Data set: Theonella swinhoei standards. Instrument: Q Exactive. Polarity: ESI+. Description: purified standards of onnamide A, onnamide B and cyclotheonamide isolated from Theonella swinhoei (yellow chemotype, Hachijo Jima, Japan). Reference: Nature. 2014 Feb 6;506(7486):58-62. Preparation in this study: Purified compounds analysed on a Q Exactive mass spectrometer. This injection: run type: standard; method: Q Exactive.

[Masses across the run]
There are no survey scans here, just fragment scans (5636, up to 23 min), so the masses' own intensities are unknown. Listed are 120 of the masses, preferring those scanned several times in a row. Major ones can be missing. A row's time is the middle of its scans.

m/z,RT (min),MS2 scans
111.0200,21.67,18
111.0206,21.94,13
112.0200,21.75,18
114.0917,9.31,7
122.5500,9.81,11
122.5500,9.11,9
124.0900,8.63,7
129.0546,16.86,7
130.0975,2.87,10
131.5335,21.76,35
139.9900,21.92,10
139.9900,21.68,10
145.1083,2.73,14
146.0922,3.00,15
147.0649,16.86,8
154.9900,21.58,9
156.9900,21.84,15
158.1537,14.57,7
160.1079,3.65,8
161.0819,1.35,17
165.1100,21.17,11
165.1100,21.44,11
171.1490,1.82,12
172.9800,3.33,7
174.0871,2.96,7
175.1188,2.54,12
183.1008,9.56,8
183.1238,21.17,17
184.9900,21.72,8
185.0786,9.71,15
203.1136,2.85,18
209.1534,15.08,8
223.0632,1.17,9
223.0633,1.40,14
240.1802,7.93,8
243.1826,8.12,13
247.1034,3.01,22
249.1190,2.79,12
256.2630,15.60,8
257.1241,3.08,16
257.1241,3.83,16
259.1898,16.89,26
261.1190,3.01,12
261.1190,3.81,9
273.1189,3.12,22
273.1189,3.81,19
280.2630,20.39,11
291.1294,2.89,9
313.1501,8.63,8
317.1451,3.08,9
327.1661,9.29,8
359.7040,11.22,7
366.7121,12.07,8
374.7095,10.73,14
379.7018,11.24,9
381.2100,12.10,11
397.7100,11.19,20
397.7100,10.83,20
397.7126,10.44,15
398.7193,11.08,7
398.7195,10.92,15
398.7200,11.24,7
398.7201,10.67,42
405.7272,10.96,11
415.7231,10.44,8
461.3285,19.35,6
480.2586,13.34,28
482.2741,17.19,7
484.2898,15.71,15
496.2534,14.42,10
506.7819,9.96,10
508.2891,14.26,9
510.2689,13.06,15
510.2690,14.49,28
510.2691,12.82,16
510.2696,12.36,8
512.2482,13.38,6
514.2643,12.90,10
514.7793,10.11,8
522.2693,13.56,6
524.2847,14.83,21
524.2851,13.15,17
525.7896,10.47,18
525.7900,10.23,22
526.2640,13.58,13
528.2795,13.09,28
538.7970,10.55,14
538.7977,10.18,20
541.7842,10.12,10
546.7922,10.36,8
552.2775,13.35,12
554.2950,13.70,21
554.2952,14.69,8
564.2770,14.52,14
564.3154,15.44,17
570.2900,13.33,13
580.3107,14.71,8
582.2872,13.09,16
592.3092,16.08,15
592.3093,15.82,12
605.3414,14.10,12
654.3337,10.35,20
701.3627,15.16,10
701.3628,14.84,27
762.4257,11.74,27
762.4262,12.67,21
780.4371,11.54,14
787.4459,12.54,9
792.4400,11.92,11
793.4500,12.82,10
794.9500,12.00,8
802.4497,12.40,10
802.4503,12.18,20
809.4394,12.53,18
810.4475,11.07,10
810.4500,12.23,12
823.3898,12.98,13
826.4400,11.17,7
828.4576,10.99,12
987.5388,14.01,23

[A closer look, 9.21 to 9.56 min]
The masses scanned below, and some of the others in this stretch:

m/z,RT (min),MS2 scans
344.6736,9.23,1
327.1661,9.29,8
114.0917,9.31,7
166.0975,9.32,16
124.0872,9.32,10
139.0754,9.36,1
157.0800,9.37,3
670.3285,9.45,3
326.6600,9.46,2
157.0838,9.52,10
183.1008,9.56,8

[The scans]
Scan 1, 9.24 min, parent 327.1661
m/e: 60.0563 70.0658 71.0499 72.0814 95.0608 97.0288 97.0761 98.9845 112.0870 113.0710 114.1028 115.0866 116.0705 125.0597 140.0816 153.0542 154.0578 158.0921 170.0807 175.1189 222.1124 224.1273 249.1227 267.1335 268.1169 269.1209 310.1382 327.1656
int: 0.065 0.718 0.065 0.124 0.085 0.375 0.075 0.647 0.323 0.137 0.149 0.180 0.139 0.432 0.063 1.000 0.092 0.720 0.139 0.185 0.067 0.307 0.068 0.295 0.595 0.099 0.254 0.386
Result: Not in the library, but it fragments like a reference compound (NC(=NCCCC(N)C(=O)O)NC(=O)Cc1ccccc1) offset by +34.0055 = +H2O2. Likely C14H22N4O5, observed as [M+H]+. The formula is firmer than the structure.
Fragment ions: 70.0658: C4H8N+ | 71.0499: C4H7O+ | 72.0814: C4H10N+ | 95.0608: C5H7N2+ | 97.0761: C5H9N2+ | 112.0870: C5H10N3+ | 113.0710: C5H9N2O+ | 114.1028: C5H12N3+ | 115.0866: C5H11N2O+ | 116.0705: C5H10NO2+ | 125.0597: C7H9O2+ | 140.0816: C6H10N3O+ (C8H13NO4 lost) | 158.0921: C6H12N3O2+ (C8H11NO3 lost) | 170.0807: C8H12NO3+ (C6H11N3O2 lost) | 175.1189: C6H15N4O2+ (C8H8O3 lost) | 222.1124: C12H16NO3+ (C2H7N3O2 lost) | 224.1273: C10H16N4O2+• | 267.1335: C13H19N2O4+ (CH4N2O lost) | 268.1169: C11H16N4O4+• | 327.1656: precursor

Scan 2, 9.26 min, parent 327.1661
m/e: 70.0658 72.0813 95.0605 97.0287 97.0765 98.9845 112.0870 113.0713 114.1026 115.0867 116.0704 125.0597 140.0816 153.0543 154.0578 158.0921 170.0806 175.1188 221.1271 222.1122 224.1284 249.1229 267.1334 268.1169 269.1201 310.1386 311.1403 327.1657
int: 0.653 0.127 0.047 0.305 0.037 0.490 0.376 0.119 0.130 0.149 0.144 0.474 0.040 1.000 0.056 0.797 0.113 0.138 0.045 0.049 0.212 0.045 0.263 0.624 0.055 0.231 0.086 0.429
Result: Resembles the [M+H]+ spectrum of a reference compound (NC(=NCCCC(N)C(=O)O)NC(=O)Cc1ccccc1, m/z 293.1608); the precursor differs by +H2O2. Likely C14H22N4O5, observed as [M+H]+. Treat the relationship as a lead only.
Fragment ions: 70.0658: C4H8N+ | 72.0813: C4H10N+ | 95.0605: C5H7N2+ | 97.0765: C5H9N2+ | 112.0870: C5H10N3+ | 113.0713: C5H9N2O+ | 114.1026: C5H12N3+ | 115.0867: C5H11N2O+ | 116.0704: C5H10NO2+ | 125.0597: C7H9O2+ | 140.0816: C6H10N3O+ (C8H13NO4 lost) | 158.0921: C6H12N3O2+ (C8H11NO3 lost) | 175.1188: C6H15N4O2+ (C8H8O3 lost) | 222.1122: C12H16NO3+ (C2H7N3O2 lost) | 224.1284: C12H18NO3+ (C2H5N3O2 lost) | 249.1229: C13H17N2O3+ (CH6N2O2 lost) | 267.1334: C13H19N2O4+ (CH4N2O lost) | 268.1169: C11H16N4O4+• | 327.1657: precursor

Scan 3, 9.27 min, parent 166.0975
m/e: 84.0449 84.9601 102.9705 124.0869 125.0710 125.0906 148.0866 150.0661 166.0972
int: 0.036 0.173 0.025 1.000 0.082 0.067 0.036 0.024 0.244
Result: Likely formula C8H11N3O ([M+H]+, ion C8H12N3O+). Estimated probability 0.98. Class: Organonitrogen compounds.
Fragment ions: 124.0869: C6H10N3+ (C2H2O lost) | 125.0710: C6H9N2O+ (C2H3N lost) | 166.0972: precursor
Structure candidates for C8H11N3O [M+H]+, most likely first: N-(4,6-dimethylpyrimidin-2-yl)acetamide, CC(=O)Nc1nc(C)cc(C)n1 (0.05) | N-(2,5-dimethylpyrimidin-4-yl)acetamide, CC(=O)Nc1nc(C)ncc1C (in silico) (0.05) | not listed (0.90)

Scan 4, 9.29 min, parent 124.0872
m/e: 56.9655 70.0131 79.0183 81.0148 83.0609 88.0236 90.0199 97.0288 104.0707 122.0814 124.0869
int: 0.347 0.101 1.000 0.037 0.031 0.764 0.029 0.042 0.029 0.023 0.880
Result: The ion is C6H10N3+. Possibly formed in the source. Much of the strong signal is not assigned to this ion.

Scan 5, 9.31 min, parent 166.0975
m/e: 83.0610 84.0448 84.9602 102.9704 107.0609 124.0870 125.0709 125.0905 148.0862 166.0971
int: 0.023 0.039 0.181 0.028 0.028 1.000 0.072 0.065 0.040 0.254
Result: Likely formula C8H11N3O ([M+H]+, ion C8H12N3O+). Estimated probability 0.97. Class: Organonitrogen compounds.
Fragment ions: 124.0870: C6H10N3+ (C2H2O lost) | 125.0709: C6H9N2O+ (C2H3N lost) | 166.0971: precursor
Structure candidates for C8H11N3O [M+H]+, most likely first: N-(4,6-dimethylpyrimidin-2-yl)acetamide, CC(=O)Nc1nc(C)cc(C)n1 (0.05) | N-(2,5-dimethylpyrimidin-4-yl)acetamide, CC(=O)Nc1nc(C)ncc1C (in silico) (0.05) | not listed (0.90)

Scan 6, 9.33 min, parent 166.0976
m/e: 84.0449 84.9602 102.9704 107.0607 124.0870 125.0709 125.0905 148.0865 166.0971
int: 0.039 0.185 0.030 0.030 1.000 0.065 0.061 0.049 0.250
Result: Likely formula C8H11N3O ([M+H]+, ion C8H12N3O+). Estimated probability 0.97. Class: Organonitrogen compounds.
Fragment ions: 124.0870: C6H10N3+ (C2H2O lost) | 125.0709: C6H9N2O+ (C2H3N lost) | 148.0865: C8H10N3+ (H2O lost) | 166.0971: precursor
Structure candidates for C8H11N3O [M+H]+, most likely first: N-(4,6-dimethylpyrimidin-2-yl)acetamide, CC(=O)Nc1nc(C)cc(C)n1 (0.05) | N-(2,5-dimethylpyrimidin-4-yl)acetamide, CC(=O)Nc1nc(C)ncc1C (in silico) (0.05) | not listed (0.90)

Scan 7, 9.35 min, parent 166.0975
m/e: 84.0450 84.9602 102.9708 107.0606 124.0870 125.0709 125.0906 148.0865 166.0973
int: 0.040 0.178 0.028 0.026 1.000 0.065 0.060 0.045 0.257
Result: Likely formula C8H11N3O ([M+H]+, ion C8H12N3O+). Estimated probability 0.97. Class: Organonitrogen compounds.
Fragment ions: 124.0870: C6H10N3+ (C2H2O lost) | 125.0709: C6H9N2O+ (C2H3N lost) | 148.0865: C8H10N3+ (H2O lost) | 166.0973: precursor
Structure candidates for C8H11N3O [M+H]+, most likely first: N-(4,6-dimethylpyrimidin-2-yl)acetamide, CC(=O)Nc1nc(C)cc(C)n1 (0.05) | N-(2,5-dimethylpyrimidin-4-yl)acetamide, CC(=O)Nc1nc(C)ncc1C (in silico) (0.05) | not listed (0.90)

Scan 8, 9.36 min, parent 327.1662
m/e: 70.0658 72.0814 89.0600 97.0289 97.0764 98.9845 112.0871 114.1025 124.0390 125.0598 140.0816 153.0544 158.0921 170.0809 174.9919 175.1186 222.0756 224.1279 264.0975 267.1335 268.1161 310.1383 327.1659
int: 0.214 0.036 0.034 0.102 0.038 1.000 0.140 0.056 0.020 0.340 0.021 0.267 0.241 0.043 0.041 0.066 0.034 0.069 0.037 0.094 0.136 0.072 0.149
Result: Best ion formula, uncertain: C14H23N4O5+. Estimated probability 0.69.
Fragment ions: 70.0658: C4H8N+ | 97.0289: C5H5O2+ | 112.0871: C5H10N3+ | 114.1025: C5H12N3+ | 125.0598: C7H9O2+ | 153.0544: C8H9O3+ (C6H14N4O2 lost) | 158.0921: C6H12N3O2+ (C8H11NO3 lost) | 170.0809: C8H12NO3+ (C6H11N3O2 lost) | 175.1186: C6H15N4O2+ (C8H8O3 lost) | 224.1279: C12H18NO3+ (C2H5N3O2 lost) | 267.1335: C13H19N2O4+ (CH4N2O lost) | 268.1161: C11H16N4O4+• | 327.1659: precursor

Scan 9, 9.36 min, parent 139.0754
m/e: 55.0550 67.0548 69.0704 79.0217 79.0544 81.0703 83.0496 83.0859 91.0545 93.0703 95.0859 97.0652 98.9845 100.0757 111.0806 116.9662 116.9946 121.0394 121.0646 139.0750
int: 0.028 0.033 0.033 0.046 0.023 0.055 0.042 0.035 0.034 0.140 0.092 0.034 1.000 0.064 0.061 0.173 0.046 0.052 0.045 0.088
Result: Likely formula C8H10O2 ([M+H]+, ion C8H11O2+). Much of the strong signal is not assigned to this ion.

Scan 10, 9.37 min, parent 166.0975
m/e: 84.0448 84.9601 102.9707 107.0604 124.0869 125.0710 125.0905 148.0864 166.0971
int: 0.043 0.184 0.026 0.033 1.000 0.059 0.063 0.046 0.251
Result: Likely formula C8H11N3O ([M+H]+, ion C8H12N3O+). Estimated probability 0.97. Class: Organonitrogen compounds.
Fragment ions: 84.0448: C4H6NO+ (C4H6N2 lost) | 124.0869: C6H10N3+ (C2H2O lost) | 125.0710: C6H9N2O+ (C2H3N lost) | 148.0864: C8H10N3+ (H2O lost) | 166.0971: precursor
Structure candidates for C8H11N3O [M+H]+, most likely first: N-(4,6-dimethylpyrimidin-2-yl)acetamide, CC(=O)Nc1nc(C)cc(C)n1 (0.05) | N-(2,5-dimethylpyrimidin-4-yl)acetamide, CC(=O)Nc1nc(C)ncc1C (in silico) (0.05) | not listed (0.90)

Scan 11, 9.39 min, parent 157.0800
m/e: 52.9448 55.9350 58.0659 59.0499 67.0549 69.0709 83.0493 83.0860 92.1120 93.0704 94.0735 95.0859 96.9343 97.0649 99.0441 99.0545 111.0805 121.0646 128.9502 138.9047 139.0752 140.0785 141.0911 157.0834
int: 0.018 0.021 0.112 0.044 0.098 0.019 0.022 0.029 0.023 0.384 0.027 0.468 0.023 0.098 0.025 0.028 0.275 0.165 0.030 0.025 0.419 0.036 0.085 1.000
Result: Low-mass fragments fit 95.0859 C7H11+, 93.0704 C7H9+, 83.0860 C6H11+, 67.0549 C5H7+, 58.0659 C3H8N+. Formula: undetermined. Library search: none.

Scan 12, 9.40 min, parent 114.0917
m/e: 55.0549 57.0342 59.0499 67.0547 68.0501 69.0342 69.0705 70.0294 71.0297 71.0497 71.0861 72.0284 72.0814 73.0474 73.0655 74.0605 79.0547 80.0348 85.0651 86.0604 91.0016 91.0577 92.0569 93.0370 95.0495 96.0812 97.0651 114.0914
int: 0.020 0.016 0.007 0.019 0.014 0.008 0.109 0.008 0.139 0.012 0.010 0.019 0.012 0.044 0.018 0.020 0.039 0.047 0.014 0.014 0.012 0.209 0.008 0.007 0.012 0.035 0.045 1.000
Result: Likely formula C6H11NO ([M+H]+, ion C6H12NO+).

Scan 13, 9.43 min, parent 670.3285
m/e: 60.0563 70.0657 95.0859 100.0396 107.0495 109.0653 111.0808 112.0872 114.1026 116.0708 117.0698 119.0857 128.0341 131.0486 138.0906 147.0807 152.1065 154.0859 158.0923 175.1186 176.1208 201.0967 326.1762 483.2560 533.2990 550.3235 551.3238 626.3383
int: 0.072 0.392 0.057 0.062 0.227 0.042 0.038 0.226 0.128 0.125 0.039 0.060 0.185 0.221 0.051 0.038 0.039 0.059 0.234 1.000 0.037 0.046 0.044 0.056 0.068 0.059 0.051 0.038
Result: Low-mass fragments fit 158.0923 C6H12N3O2+, 128.0341 C5H6NO3+, 119.0857 C9H11+, 116.0708 C5H10NO2+, 114.1026 C5H12N3+, 112.0872 C5H10N3+, 107.0495 C7H7O+, 100.0396 C4H6NO2+, 95.0859 C7H11+, 70.0657 C4H8N+. Often a marker: 70.0657 (proline immonium); isomers are possible. Formula: undetermined. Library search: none.

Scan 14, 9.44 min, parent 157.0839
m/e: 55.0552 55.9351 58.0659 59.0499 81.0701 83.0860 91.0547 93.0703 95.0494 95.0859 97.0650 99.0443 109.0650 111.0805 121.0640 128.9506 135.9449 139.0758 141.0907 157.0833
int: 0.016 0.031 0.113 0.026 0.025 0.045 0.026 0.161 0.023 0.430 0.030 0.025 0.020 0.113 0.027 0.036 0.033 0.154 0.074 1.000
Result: Low-mass fragments fit 99.0443 C5H7O2+, 59.0499 C3H7O+. Formula: undetermined. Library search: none.

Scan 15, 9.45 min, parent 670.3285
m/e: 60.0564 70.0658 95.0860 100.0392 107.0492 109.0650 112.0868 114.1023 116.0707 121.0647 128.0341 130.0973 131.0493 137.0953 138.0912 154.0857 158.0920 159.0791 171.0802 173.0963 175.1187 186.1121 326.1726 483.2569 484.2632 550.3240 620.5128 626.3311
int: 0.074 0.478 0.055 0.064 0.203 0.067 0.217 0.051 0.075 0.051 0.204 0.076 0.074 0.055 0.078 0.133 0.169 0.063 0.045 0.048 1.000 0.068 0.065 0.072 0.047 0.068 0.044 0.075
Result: Formula C37H41F2N7O3 ([M+H]+), rings plus double bonds: 20. No structure assigned.
Fragment ions: 70.0658: C4H8N+ | 95.0860: C7H11+ | 100.0392: C4H6NO2+ | 107.0492: C7H7O+ | 109.0650: C7H9O+ | 112.0868: C5H10N3+ | 114.1023: C5H12N3+ | 116.0707: C5H10NO2+ | 121.0647: C8H9O+ | 128.0341: C5H6NO3+ | 130.0973: C5H12N3O+ | 131.0493: C9H7O+ | 138.0912: C8H12NO+ | 158.0920: C6H12N3O2+ | 175.1187: C6H15N4O2+

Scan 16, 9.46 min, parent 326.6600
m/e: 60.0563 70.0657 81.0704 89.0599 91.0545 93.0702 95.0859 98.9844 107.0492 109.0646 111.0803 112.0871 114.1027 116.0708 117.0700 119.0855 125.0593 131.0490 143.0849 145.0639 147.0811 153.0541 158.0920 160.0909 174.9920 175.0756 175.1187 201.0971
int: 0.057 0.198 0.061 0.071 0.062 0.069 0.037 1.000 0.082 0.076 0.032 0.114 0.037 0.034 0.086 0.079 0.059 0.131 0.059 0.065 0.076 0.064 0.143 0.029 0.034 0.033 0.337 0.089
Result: Low-mass fragments fit 119.0855 C9H11+, 117.0700 C9H9+, 112.0871 C5H10N3+, 93.0702 C7H9+, 91.0545 C7H7+, 89.0599 C4H9O2+, 81.0704 C6H9+, 70.0657 C4H8N+. Often a marker: 70.0657 (proline immonium); isomers are possible. Formula: undetermined. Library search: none.

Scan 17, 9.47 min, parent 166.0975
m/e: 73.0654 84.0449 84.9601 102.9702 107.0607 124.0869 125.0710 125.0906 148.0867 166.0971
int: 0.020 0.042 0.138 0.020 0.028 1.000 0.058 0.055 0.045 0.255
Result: Likely formula C8H11N3O ([M+H]+, ion C8H12N3O+). Estimated probability 0.97. Class: Organonitrogen compounds.
Fragment ions: 84.0449: C4H6NO+ (C4H6N2 lost) | 124.0869: C6H10N3+ (C2H2O lost) | 125.0710: C6H9N2O+ (C2H3N lost) | 148.0867: C8H10N3+ (H2O lost) | 166.0971: precursor
Structure candidates for C8H11N3O [M+H]+, most likely first: N-(4,6-dimethylpyrimidin-2-yl)acetamide, CC(=O)Nc1nc(C)cc(C)n1 (0.05) | N-(2,5-dimethylpyrimidin-4-yl)acetamide, CC(=O)Nc1nc(C)ncc1C (in silico) (0.05) | not listed (0.90)

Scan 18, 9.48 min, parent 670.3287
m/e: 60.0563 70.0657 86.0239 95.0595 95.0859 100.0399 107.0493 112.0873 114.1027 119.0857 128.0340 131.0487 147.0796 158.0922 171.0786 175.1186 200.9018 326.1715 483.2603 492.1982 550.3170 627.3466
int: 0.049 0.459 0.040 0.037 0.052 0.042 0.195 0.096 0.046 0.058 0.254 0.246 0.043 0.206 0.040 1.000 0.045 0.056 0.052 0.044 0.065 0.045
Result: Formula only (level 4): C37H41F2N7O3, [M+H]+.
Fragment ions: 70.0657: C4H8N+ | 95.0859: C7H11+ | 100.0399: C4H6NO2+ | 107.0493: C7H7O+ | 112.0873: C5H10N3+ | 114.1027: C5H12N3+ | 119.0857: C9H11+ | 128.0340: C5H6NO3+ | 158.0922: C6H12N3O2+ | 175.1186: C6H15N4O2+ | 326.1715: C21H22F2N+ | 483.2603: C32H33F2N2+ (C5H9N5O3 lost) | 550.3170: C34H40N5O2+ (C3H2F2N2O lost)

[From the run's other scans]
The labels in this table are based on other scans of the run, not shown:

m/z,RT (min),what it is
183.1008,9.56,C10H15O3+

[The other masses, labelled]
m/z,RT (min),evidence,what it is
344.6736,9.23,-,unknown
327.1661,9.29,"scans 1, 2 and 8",probably C14H22N4O5 [M+H]+
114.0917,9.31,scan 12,probably C6H11NO [M+H]+
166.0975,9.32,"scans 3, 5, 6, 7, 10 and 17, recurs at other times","probably C8H11N3O [M+H]+ (perhaps background, or a peak's tail)"
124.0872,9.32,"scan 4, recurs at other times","probably C6H10N3+ (the spectrum may be mixed) (perhaps background, or a peak's tail)"
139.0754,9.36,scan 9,probably C8H10O2 [M+H]+ (the spectrum may be mixed)
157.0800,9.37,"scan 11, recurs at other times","unknown (perhaps background, or a peak's tail)"
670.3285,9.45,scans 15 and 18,probably C37H41F2N7O3 [M+H]+
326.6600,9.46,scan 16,unknown
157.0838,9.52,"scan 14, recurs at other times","unknown (perhaps background, or a peak's tail)"